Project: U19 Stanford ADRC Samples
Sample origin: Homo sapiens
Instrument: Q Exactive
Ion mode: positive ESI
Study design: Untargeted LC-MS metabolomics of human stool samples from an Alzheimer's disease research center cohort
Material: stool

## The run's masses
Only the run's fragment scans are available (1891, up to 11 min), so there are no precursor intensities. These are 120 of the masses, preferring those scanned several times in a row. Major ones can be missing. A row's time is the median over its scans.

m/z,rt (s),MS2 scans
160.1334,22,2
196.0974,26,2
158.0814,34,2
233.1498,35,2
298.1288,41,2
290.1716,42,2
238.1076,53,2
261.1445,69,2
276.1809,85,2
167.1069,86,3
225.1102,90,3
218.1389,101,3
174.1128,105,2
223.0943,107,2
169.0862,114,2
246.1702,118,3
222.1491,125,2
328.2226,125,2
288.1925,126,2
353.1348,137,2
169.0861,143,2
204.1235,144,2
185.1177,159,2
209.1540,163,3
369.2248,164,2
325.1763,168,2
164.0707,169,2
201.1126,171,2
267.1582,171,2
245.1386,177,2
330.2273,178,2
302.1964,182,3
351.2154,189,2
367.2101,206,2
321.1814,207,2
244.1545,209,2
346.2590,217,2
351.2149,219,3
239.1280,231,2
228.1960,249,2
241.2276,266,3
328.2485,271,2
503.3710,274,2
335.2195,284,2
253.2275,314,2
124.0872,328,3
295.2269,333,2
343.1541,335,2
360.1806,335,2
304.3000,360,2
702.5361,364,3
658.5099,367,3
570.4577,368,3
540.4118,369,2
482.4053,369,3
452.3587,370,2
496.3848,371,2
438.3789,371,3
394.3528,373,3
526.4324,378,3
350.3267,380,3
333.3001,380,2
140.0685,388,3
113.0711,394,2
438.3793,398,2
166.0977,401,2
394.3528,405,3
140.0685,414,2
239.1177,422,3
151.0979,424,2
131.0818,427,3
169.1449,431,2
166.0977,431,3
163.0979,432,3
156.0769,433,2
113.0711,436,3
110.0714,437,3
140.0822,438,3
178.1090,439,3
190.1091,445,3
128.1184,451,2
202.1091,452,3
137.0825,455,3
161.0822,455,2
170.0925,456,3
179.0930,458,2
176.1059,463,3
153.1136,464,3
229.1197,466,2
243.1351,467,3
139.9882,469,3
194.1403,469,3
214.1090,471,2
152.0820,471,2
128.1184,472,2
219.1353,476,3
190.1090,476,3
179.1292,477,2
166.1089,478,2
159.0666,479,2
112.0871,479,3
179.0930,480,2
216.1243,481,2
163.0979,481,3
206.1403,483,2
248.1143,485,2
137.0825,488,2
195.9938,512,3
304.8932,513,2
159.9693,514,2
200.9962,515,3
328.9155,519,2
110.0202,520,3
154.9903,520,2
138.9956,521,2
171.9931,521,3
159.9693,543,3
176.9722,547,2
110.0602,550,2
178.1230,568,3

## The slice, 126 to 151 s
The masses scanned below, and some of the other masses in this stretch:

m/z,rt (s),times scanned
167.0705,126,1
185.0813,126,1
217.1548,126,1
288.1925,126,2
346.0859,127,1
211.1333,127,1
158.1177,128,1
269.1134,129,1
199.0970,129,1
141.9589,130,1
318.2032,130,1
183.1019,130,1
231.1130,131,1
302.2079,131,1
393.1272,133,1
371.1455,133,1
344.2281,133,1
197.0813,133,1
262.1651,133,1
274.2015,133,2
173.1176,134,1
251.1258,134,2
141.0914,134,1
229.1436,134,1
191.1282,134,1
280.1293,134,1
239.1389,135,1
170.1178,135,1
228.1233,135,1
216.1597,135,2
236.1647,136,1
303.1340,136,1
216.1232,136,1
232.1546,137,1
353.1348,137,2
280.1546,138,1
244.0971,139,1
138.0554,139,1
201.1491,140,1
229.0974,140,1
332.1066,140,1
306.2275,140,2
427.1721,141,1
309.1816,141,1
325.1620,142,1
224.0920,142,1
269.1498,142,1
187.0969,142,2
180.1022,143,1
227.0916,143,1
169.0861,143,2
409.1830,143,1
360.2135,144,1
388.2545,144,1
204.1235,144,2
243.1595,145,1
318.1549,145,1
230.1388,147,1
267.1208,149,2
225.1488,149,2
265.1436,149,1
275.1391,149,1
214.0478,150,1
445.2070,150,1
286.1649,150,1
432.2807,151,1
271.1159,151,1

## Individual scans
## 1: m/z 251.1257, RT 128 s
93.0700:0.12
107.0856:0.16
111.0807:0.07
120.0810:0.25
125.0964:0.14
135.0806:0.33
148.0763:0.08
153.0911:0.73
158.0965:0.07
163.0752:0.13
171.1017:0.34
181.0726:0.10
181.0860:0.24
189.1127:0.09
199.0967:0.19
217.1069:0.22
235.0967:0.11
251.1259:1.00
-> Low-mass fragments fit 171.1017 C9H15O3+, 125.0964 C8H13O+, 120.0810 C8H10N+, 107.0856 C8H11+, 93.0700 C7H9+. Possible markers: 120.0810 (phenylalanine immonium).

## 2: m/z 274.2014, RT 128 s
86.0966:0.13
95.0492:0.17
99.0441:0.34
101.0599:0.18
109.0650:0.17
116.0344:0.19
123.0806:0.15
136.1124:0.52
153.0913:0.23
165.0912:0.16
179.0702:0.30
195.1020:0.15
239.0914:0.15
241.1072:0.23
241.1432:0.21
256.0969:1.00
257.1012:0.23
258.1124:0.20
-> Tentative composition C14H28NO4+. This scan alone may not settle the call.

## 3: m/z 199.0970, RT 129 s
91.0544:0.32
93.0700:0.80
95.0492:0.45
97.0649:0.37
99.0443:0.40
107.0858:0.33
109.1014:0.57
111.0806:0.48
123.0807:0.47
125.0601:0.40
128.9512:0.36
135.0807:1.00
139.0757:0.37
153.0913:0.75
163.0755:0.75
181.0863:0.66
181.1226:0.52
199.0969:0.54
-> Ion formula C10H15O4+; adduct and structure open.

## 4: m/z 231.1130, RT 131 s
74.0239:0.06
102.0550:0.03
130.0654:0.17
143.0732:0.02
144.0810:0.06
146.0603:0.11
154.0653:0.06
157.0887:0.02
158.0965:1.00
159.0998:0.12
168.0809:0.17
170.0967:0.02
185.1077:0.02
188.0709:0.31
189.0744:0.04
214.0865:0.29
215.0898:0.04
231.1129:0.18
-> [M+H]+ of Tetrahydroharman-3-carboxylic acid (C13H14N2O2); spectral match. CC1NC(C(=O)O)Cc2c1[nH]c1ccccc21

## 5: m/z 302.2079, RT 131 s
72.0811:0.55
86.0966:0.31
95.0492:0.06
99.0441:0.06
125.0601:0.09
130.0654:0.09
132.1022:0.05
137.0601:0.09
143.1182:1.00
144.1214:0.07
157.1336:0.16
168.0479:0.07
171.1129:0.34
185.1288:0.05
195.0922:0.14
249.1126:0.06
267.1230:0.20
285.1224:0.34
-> Likely formula C14H27N3O4 ([M+H]+, ion C14H28N3O4+).
Chance of each structure for C14H27N3O4 [M+H]+:
  Ala-Val-Ile, CCC(C)C(NC(=O)C(NC(=O)C(C)N)C(C)C)C(=O)O 16%
  Ala-Val-Leu, CC(C)CC(NC(=O)C(NC(=O)C(C)N)C(C)C)C(=O)O 12%
  other 72%

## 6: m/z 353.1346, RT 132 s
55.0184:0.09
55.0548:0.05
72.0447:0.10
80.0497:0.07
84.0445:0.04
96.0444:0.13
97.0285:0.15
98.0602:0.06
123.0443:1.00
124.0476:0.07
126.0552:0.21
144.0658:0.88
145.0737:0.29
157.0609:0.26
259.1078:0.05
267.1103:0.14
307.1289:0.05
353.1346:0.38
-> Ion formula C16H21N2O7+; adduct and structure open.

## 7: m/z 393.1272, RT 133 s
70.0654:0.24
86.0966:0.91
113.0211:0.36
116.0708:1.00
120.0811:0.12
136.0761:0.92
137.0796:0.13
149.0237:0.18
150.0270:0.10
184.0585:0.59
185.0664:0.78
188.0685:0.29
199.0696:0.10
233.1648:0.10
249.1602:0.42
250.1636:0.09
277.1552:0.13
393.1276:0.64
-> Likely formula C16H22N2O8 ([M+Na]+, ion C16H22N2NaO8+). Another ion of the same compound would help confirm this.

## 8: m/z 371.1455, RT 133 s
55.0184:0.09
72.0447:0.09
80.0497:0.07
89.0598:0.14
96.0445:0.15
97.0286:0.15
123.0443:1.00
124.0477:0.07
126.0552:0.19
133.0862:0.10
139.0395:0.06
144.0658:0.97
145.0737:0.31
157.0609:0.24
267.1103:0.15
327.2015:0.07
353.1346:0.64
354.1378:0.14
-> Comes out with scan 7, and the two masses fit one molecule, C16H22N2O8, as [M+Na]+ there and [M+H]+ here. The ion is then C16H23N2O8+.

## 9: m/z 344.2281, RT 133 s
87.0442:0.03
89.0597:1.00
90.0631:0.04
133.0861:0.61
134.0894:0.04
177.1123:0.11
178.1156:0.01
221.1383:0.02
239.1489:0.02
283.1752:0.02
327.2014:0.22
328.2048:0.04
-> Best structure, with high confidence: heptaethylene glycol, OCCOCCOCCOCCOCCOCCOCCO (C14H30O8, [M+NH4]+).
Chance of each structure for C14H30O8 [M+NH4]+:
  heptaethylene glycol, OCCOCCOCCOCCOCCOCCOCCO 96%
  other 4%

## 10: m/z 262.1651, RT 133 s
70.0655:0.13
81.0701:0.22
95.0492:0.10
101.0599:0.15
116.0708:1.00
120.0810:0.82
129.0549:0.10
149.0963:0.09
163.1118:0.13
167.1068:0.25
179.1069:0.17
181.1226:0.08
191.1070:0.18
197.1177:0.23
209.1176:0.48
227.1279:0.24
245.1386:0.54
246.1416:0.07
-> Ion formula C12H24NO5+; adduct and structure open.

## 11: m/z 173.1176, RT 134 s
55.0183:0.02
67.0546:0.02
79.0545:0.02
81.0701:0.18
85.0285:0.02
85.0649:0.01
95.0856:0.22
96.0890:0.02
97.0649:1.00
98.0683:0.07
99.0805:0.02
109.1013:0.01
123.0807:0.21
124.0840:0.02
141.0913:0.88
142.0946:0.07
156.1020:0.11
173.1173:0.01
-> Likely formula C9H16O3 ([M+H]+, ion C9H17O3+).
Chance of each structure for C9H16O3 [M+H]+:
  methyl 3-(oxan-3-yl)propanoate, COC(=O)CCC1CCCOC1 11%
  other 89%

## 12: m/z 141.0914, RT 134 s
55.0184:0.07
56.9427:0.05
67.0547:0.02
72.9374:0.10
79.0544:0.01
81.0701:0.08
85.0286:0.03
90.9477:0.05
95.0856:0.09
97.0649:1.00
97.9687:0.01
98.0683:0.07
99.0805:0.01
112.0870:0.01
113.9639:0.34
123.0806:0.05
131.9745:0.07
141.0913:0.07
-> Ion formula C8H13O2+; adduct and structure open.
Chance of each structure for C8H12O2 [M+H]+:
  ethenyl hex-2-enoate, C=COC(=O)C=CCCC 23%
  6-ethenoxyhex-1-en-3-one, C=COCCCC(=O)C=C 7%
  CCCC=CC(=O)CC=O (in silico) 5%
  5-oxooct-6-enal, CC=CC(=O)CCCC=O 4%
  ethenyl 4-methylpent-2-enoate, C=COC(=O)C=CC(C)C 4%
  other 57%

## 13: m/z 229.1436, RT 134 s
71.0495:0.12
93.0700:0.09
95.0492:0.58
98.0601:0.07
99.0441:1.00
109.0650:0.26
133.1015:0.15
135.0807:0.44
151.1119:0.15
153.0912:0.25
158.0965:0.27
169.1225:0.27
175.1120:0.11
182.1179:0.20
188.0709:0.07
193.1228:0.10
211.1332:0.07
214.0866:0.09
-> Likely formula C12H20O4 ([M+H]+, ion C12H21O4+).
Chance of each structure for C12H20O4 [M+H]+:
  11-hydroxydodecane-2,5,8-trione, CC(=O)CCC(=O)CCC(=O)CCC(C)O 10%
  other 90%

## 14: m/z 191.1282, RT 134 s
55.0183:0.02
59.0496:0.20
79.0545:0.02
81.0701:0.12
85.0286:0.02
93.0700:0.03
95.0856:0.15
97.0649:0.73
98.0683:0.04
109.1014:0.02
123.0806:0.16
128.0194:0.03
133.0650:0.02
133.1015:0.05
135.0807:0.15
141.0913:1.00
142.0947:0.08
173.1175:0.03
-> Likely formula C9H18O4 ([M+H]+, ion C9H19O4+).
Chance of each structure for C9H18O4 [M+H]+:
  2-(methoxymethyl)-4,6-dimethyloxane-3,5-diol, COCC1OC(C)C(O)C(C)C1O 4%
  methyl (6S)-6,8-dihydroxyoctanoate, COC(=O)CCCCC(O)CCO 4%
  2-(methoxymethyl)-5,6-dimethyloxane-3,4-diol, COCC1OC(C)C(C)C(O)C1O 4%
  other 88%

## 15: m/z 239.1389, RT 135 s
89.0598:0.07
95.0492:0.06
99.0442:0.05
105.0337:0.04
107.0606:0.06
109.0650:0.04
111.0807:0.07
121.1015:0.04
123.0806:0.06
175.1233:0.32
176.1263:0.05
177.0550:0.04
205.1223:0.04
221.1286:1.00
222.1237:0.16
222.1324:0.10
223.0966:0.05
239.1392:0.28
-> Likely formula C12H18N2O3 ([M+H]+, ion C12H19N2O3+).

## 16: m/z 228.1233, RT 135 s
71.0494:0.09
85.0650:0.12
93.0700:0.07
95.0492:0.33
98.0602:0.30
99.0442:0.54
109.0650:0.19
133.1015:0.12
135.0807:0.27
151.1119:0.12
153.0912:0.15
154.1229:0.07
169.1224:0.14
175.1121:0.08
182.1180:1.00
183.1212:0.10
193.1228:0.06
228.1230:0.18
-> Ion formula C11H18NO4+; adduct and structure open.

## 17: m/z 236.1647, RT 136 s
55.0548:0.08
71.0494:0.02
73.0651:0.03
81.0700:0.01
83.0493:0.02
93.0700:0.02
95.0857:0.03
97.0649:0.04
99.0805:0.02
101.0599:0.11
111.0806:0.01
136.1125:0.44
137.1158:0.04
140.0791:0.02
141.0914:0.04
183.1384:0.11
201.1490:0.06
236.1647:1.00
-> Ion formula C14H22NO2+; adduct and structure open.

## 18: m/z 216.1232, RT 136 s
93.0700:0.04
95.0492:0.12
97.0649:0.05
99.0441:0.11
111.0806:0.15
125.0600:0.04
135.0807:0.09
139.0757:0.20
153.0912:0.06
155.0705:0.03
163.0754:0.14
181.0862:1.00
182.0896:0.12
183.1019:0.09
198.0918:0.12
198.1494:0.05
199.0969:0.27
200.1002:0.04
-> Ion formula C10H18NO4+; adduct and structure open.

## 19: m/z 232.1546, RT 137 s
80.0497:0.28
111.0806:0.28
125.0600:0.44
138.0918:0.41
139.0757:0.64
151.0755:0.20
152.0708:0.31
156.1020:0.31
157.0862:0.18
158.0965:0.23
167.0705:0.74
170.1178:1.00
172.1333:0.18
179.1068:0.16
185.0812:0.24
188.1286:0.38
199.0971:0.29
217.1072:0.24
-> Ion formula C11H22NO4+; adduct and structure open.

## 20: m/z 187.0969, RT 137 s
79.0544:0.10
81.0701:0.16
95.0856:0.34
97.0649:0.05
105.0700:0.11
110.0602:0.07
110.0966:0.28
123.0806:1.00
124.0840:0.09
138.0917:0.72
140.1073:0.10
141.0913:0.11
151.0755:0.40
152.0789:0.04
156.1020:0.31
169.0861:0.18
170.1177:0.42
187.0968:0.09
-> Likely formula C9H14O4 ([M+H]+, ion C9H15O4+).

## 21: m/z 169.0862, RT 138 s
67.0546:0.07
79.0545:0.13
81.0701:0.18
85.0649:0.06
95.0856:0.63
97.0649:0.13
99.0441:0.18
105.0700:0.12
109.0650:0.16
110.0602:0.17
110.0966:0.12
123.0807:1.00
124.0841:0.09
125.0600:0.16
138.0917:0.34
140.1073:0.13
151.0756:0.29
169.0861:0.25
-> Appears at about the same time as scan 20, and the two masses fit one molecule, C9H14O4, as [M+H]+ there and [M+H-H2O]+ here. That would make the ion C9H13O3+.

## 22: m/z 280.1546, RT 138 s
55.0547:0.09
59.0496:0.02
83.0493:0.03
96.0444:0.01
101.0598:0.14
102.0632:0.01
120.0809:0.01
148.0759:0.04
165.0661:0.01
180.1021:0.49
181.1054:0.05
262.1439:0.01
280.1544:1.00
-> Tentative composition C15H22NO4+.

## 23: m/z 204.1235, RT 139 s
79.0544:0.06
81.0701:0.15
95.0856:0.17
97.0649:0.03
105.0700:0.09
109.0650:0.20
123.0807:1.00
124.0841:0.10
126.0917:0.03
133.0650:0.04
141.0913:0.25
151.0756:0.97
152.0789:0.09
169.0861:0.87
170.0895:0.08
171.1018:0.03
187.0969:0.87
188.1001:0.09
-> Elutes with scan 20, and together they fit one molecule, C9H14O4, as [M+H]+ there and [M+NH4]+ here. So this ion is probably C9H18NO4+.

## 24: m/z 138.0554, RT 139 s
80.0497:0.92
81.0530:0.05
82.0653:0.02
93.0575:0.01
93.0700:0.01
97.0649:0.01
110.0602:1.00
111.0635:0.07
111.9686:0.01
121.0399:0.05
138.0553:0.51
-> Ion formula C7H8NO2+; adduct and structure open.

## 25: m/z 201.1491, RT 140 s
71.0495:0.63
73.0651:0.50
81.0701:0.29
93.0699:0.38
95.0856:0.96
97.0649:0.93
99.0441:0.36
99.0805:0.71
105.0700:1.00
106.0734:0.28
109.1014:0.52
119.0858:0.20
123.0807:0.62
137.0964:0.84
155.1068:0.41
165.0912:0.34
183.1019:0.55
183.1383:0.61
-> Likely formula C11H20O3 ([M+H]+, ion C11H21O3+).

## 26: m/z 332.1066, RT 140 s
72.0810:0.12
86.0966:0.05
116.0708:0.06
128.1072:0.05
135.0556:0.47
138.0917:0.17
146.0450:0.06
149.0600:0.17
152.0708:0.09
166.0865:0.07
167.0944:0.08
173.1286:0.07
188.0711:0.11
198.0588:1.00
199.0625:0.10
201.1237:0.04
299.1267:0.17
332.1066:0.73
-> Likely formula C16H17N3O3S ([M+H]+, ion C16H18N3O3S+). Likely class: Benzimidazoles.
Chance of each structure for C16H17N3O3S [M+H]+:
  COc1c(CO)cnc(CSc2nc3ccc(O)cc3[nH]2)c1C (in silico) 15%
  COc1c(C)cnc(CSc2nc3ccc(O)cc3[nH]2)c1OC 8%
  other 77%

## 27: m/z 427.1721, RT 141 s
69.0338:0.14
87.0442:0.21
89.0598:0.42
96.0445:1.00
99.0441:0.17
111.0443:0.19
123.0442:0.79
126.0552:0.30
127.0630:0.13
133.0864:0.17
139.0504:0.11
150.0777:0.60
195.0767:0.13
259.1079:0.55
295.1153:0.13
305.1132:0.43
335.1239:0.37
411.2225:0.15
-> Low-mass fragments fit 150.0777 C6H8N5+, 126.0552 C6H8NO2+, 123.0442 C7H7O2+, 96.0445 C5H6NO+, 89.0598 C4H9O2+. Possible markers: 89.0598 (polyethylene glycol unit).

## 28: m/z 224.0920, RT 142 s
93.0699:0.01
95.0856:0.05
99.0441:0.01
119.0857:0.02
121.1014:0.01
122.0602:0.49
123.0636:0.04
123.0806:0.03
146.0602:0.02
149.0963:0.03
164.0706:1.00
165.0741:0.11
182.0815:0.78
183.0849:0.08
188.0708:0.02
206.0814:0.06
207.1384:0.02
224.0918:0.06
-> Ion formula C11H14NO4+; adduct and structure open. Likely class: Phenylpropanoic acids.

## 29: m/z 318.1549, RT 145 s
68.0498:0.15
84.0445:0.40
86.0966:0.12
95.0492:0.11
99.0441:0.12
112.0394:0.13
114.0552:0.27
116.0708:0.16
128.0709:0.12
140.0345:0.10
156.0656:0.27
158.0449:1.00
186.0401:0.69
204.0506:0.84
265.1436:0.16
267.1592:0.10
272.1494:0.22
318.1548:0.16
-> Likely formula C14H23NO7 ([M+H]+, ion C14H24NO7+). Likely class: Carboxylic acids and derivatives.

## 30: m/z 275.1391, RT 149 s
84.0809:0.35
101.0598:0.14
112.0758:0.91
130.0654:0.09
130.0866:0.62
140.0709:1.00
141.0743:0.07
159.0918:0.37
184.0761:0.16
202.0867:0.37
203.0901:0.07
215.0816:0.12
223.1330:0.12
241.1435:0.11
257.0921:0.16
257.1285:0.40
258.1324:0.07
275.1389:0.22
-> Likely formula C15H18N2O3 ([M+H]+, ion C15H19N2O3+).

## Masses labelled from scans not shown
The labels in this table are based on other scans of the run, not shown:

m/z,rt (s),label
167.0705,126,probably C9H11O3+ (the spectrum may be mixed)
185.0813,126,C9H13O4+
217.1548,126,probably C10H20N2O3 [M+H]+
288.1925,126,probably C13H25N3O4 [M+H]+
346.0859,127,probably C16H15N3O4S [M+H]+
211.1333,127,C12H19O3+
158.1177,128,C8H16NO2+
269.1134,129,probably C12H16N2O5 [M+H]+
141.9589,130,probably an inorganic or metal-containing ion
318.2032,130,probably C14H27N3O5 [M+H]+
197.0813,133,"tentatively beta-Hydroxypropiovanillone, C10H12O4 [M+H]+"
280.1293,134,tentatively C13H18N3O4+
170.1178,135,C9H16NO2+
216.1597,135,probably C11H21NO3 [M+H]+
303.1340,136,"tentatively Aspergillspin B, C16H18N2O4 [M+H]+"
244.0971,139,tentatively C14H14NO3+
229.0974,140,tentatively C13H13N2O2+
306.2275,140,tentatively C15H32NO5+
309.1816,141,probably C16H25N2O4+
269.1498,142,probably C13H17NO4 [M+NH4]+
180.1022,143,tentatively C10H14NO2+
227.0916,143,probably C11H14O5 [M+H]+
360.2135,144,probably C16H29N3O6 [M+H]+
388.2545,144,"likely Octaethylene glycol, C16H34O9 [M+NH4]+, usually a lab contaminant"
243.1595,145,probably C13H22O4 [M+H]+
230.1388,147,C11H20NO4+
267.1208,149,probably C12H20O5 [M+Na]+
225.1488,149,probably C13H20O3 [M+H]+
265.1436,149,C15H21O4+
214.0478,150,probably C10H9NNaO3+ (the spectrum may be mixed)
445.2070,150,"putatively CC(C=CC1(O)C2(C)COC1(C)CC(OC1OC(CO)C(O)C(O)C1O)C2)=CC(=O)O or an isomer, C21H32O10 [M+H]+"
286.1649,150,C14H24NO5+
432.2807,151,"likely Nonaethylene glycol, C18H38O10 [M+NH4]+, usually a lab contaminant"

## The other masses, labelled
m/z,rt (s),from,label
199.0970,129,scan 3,C10H15O4+
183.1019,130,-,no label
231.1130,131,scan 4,"putatively Tetrahydroharman-3-carboxylic acid, C13H14N2O2 [M+H]+"
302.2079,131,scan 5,probably C14H27N3O4 [M+H]+
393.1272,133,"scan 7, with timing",probably [M+Na]+ of the molecule that gives 371.1455 (C16H22N2O8)
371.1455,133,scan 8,probably C16H22N2O8 [M+H]+
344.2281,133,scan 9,"heptaethylene glycol, C14H30O8 [M+NH4]+, usually a lab contaminant"
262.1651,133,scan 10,C12H24NO5+
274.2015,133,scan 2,tentatively C14H28NO4+
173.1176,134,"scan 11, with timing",probably [M+H-H2O]+ of the molecule that gives 191.1282 (C9H18O4)
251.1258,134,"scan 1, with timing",probably [M+Na]+ of the molecule that gives 229.1436 (C12H20O4)
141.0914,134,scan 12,C8H13O2+
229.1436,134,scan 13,probably C12H20O4 [M+H]+
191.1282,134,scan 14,probably C9H18O4 [M+H]+
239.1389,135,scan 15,probably C12H18N2O3 [M+H]+
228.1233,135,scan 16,C11H18NO4+
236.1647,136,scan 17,C14H22NO2+
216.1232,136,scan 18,C10H18NO4+
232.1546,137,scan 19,C11H22NO4+
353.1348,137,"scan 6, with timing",probably [M+H-H2O]+ of the molecule that gives 371.1455 (C16H22N2O8)
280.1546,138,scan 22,tentatively C15H22NO4+
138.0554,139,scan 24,C7H8NO2+
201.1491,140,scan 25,probably C11H20O3 [M+H]+
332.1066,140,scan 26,probably C16H17N3O3S [M+H]+
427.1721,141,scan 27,no label
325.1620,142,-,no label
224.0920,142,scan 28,C11H14NO4+
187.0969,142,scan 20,probably C9H14O4 [M+H]+
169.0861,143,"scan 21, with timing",probably [M+H-H2O]+ of the molecule that gives 187.0969 (C9H14O4)
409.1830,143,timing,"probably [M+K]+ of the molecule that gives 388.2545 (likely Octaethylene glycol), usually a lab contaminant"
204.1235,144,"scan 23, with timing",probably [M+NH4]+ of the molecule that gives 187.0969 (C9H14O4)
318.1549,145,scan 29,probably C14H23NO7 [M+H]+
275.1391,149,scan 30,probably C15H18N2O3 [M+H]+
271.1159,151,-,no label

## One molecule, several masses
- At 133 s, 3 masses probably come from one molecule, C16H22N2O8: 371.1455 [M+H]+, 393.1272 [M+Na]+ and 353.1348 [M+H-H2O]+.
- At 134 s, 2 masses probably come from one molecule, C12H20O4: 229.1436 [M+H]+ and 251.1258 [M+Na]+.
- At 134 s, 2 masses probably come from one molecule, C9H18O4: 191.1282 [M+H]+ and 173.1176 [M+H-H2O]+.
- At 142 s, 3 masses probably come from one molecule, C9H14O4: 187.0969 [M+H]+, 204.1235 [M+NH4]+ and 169.0861 [M+H-H2O]+.
- At 144 s, 2 masses probably come from one molecule, likely Octaethylene glycol (C16H34O9), usually a lab contaminant: 388.2545 [M+NH4]+ and 409.1830 [M+K]+.